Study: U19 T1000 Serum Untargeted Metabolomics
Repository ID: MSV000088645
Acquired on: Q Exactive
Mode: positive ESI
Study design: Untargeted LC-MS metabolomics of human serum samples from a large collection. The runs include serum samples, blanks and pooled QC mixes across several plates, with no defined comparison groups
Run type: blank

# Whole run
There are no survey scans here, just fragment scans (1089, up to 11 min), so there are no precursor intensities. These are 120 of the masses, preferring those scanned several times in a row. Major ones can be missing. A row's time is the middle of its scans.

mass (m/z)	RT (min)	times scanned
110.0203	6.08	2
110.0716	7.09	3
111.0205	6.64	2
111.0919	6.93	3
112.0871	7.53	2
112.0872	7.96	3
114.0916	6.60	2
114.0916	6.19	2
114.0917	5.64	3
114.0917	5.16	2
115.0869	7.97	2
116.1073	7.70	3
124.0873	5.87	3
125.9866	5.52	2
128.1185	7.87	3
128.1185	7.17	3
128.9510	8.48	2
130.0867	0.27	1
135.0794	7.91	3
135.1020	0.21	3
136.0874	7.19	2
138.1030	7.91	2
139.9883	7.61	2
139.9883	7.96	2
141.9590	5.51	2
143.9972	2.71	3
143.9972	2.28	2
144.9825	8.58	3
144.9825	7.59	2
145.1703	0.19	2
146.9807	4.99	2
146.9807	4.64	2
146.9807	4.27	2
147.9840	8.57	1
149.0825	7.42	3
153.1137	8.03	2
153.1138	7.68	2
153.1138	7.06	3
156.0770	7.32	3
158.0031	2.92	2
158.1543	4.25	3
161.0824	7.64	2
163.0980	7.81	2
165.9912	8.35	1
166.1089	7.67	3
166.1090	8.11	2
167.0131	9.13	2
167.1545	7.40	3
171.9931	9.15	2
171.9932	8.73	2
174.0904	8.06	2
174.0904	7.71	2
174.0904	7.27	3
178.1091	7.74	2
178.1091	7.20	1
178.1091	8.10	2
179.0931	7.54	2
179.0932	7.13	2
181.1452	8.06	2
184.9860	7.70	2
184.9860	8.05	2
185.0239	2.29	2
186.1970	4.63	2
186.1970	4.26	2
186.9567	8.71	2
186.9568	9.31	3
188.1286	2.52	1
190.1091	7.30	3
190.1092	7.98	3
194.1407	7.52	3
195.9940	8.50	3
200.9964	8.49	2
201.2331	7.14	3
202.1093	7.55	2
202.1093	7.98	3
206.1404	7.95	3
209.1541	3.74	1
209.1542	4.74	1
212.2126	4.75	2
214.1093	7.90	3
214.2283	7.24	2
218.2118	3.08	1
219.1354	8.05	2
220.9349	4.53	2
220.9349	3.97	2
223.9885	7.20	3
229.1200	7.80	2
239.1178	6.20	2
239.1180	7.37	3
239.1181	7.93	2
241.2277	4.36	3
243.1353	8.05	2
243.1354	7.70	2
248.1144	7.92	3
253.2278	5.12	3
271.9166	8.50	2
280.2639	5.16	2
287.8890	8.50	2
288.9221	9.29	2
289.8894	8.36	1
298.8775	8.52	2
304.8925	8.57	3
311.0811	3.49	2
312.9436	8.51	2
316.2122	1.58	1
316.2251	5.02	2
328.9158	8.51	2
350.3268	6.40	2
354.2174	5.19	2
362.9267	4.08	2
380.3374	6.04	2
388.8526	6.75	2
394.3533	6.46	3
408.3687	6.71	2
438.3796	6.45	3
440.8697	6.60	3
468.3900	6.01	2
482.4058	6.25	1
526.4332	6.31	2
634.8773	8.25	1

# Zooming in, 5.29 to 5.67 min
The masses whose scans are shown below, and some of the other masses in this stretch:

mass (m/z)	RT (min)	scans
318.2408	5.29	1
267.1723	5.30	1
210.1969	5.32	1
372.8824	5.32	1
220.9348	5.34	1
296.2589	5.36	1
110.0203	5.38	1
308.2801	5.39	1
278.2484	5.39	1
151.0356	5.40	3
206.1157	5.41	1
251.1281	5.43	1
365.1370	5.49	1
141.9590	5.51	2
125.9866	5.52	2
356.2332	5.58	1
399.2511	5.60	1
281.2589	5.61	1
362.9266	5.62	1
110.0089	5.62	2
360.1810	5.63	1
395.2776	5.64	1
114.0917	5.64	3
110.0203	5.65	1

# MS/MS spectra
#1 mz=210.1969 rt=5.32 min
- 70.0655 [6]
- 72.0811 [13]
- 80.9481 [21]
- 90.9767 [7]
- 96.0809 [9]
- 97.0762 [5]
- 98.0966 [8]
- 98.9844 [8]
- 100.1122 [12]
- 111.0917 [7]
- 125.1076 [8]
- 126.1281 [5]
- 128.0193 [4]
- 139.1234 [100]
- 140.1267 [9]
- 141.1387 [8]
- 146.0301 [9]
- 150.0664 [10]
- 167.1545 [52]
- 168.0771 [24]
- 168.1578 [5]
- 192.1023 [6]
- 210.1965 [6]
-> Best ion formula, uncertain: C12H24N3+.
Peak assignments: 210.1965 C12H24N3+ (precursor); 167.1545 C10H19N2+ (C2H5N lost); 141.1387 C8H17N2+ (C4H7N lost); 139.1234 C8H15N2+ (C4H9N lost); 126.1281 C8H16N+ (C4H8N2 lost); 125.1076 C7H13N2+ (C5H11N lost); 111.0917 C6H11N2+ (C6H13N lost); 100.1122 C6H14N+; 98.0966 C6H12N+; 97.0762 C5H9N2+; 96.0809 C6H10N+; 72.0811 C4H10N+; 70.0655 C4H8N+

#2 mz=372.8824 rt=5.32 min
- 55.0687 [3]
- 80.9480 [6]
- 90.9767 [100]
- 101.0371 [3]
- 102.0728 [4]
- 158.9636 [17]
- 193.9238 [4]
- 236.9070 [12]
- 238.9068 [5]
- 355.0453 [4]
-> Reads as inorganic or metal-containing ion.

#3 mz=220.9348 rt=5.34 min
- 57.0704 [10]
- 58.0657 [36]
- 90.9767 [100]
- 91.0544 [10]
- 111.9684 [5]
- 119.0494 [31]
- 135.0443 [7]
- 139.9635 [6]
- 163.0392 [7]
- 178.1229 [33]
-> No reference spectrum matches. No confident formula.

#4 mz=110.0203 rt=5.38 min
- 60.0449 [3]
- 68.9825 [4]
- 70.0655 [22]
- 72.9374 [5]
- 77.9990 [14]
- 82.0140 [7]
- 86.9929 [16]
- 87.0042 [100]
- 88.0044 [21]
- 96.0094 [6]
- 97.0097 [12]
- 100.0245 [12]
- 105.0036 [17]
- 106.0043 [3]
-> Reads as inorganic or metal-containing ion.

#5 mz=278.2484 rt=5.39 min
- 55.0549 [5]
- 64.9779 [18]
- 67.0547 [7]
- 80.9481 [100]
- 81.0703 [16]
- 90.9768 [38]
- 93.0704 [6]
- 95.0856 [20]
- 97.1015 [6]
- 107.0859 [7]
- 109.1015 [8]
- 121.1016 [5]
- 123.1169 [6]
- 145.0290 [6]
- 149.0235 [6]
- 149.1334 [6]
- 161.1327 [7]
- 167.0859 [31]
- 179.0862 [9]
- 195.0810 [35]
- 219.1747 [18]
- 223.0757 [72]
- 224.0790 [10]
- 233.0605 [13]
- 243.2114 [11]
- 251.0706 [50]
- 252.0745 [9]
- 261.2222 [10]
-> Composition C18H32NO+; not identified further. This scan alone may not settle the call. Some main peaks are unassigned, so the spectrum may be mixed.

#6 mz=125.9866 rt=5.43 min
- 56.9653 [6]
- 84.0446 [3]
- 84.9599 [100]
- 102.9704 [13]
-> Probably not a sample metabolite as such: calcium adduct ion, CaC3H4NO2+.

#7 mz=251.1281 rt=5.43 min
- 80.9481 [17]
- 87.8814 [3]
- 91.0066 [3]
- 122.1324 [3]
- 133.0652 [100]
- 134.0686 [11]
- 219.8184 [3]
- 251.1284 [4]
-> C14H19O4+; most likely C14H18O4 as [M+H]+. No structure assigned.
Candidates for C14H18O4 [M+H]+, with the chance of each: Cinoxate, CCOCCOC(=O)C=Cc1ccc(OC)cc1: 49%; none of these: 51%
Peak assignments: 251.1284 C14H19O4+ (precursor); 133.0652 C9H9O+

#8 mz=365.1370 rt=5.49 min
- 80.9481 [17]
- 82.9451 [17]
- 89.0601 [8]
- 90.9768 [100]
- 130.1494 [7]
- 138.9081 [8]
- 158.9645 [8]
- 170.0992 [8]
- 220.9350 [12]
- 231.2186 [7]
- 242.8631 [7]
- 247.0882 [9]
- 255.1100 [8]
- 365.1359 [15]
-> Composition C20H22NaO5+; not identified further. Another ion of the same compound would help confirm this. Some main peaks are unassigned, so the spectrum may be mixed.

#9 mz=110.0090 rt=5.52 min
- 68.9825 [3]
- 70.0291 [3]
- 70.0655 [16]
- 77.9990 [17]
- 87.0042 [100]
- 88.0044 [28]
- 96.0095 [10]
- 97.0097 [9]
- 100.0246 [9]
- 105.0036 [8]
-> Probably not a sample metabolite as such: magnesium adduct ion, MgC3H4NO2+.

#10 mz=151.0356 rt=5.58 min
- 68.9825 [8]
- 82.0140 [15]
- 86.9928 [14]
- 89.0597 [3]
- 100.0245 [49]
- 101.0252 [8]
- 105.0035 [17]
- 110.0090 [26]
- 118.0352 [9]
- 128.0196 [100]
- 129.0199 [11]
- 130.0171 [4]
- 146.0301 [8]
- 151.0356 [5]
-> Probably not a sample metabolite as such: magnesium adduct ion, MgC5H7N2O2+.

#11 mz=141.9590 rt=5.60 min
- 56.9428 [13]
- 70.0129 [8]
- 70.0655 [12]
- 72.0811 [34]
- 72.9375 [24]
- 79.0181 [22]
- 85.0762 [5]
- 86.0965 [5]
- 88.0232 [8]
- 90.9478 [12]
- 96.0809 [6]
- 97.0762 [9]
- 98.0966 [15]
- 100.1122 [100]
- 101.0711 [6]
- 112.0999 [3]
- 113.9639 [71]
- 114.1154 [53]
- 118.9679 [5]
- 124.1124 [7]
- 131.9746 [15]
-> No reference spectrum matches. No confident formula. Neutral losses: CO to 113.9639.

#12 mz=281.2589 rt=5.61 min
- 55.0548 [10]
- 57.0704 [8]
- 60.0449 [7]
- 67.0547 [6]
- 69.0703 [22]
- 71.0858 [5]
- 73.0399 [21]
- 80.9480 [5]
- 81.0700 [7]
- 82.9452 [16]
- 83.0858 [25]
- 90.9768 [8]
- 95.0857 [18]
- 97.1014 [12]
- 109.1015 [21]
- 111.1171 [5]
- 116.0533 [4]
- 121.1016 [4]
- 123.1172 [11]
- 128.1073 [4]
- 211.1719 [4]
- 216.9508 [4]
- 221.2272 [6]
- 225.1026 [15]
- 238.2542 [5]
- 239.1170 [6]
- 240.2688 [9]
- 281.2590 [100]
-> Best ion formula, uncertain: C17H33N2O+. Another ion of the same compound would help confirm this.
Peak assignments: 281.2590 C17H33N2O+ (precursor); 238.2542 C16H32N+ (HNCO lost); 221.2272 C16H29+ (CH4N2O lost); 128.1073 C7H14NO+; 123.1172 C9H15+; 121.1016 C9H13+; 111.1171 C8H15+; 109.1015 C8H13+; 97.1014 C7H13+; 95.0857 C7H11+; 83.0858 C6H11+; 81.0700 C6H9+; 73.0399 C2H5N2O+; 71.0858 C5H11+; 69.0703 C5H9+; 67.0547 C5H7+; 60.0449 C2H6NO+; 57.0704 C4H9+; 55.0548 C4H7+

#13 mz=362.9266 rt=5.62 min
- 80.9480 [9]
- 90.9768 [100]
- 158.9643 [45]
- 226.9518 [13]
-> Reads as salt cluster ion.

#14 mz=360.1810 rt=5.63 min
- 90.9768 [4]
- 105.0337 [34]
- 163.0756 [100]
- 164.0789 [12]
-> Likely Di(propylene glycol) dibenzoate, CC(COCC(C)OC(=O)c1ccccc1)OC(=O)c1ccccc1 or a close isomer (C20H22O5, [M+NH4]+). This scan alone may not settle the call.
Candidates for C20H22O5 [M+NH4]+, with the chance of each: Di(propylene glycol) dibenzoate, CC(COCC(C)OC(=O)c1ccccc1)OC(=O)c1ccccc1: 41%; 2-(2-benzoyloxypropoxy)propyl benzoate, CC(COC(=O)c1ccccc1)OCC(C)OC(=O)c1ccccc1: 15%; 2-(1-benzoyloxypropan-2-yloxy)propyl benzoate, CC(COC(=O)c1ccccc1)OC(C)COC(=O)c1ccccc1: 7%; 3-(3-benzoyloxypropoxy)propyl benzoate, O=C(OCCCOCCCOC(=O)c1ccccc1)c1ccccc1: 5%; none of these: 32%
Peak assignments: 163.0756 C10H11O2+; 105.0337 C7H5O+

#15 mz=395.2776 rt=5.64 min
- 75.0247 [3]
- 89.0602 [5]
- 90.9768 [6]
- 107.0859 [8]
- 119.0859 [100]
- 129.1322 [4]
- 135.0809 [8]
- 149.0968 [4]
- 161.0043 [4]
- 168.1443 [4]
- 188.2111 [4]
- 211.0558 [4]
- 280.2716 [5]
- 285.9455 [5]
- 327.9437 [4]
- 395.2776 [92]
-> C21H40NaO5+; most likely C21H40O5 as [M+Na]+. No structure assigned. Another ion of the same compound would help confirm this.
Peak assignments: 395.2776 C21H40NaO5+ (precursor); 149.0968 C10H13O+; 135.0809 C9H11O+; 119.0859 C9H11+; 107.0859 C8H11+

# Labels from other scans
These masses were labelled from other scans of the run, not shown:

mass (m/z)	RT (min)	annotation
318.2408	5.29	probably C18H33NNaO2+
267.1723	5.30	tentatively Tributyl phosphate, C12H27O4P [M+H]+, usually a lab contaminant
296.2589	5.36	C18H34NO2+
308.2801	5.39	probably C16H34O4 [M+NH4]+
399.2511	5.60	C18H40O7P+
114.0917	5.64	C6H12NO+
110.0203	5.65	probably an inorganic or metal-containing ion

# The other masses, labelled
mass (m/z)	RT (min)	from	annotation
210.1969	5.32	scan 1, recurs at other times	tentatively C12H24N3+ (perhaps background, or a peak's tail)
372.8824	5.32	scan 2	probably an inorganic or metal-containing ion
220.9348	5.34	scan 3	unknown
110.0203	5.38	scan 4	probably an inorganic or metal-containing ion
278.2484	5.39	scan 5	probably C18H32NO+ (the spectrum may be mixed)
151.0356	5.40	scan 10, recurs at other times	probably a magnesium adduct ion (perhaps background, or a peak's tail)
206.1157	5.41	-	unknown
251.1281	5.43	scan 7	probably C14H18O4 [M+H]+
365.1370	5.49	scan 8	probably C20H22NaO5+ (the spectrum may be mixed)
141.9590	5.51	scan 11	unknown
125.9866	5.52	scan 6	probably a calcium adduct ion
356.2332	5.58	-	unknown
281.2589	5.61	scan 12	tentatively C17H33N2O+
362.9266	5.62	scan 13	probably a salt cluster ion
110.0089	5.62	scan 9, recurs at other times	probably a magnesium adduct ion (perhaps background, or a peak's tail)
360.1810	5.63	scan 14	likely Di(propylene glycol) dibenzoate or an isomer, C20H22O5 [M+NH4]+, usually a lab contaminant
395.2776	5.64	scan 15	probably C21H40O5 [M+Na]+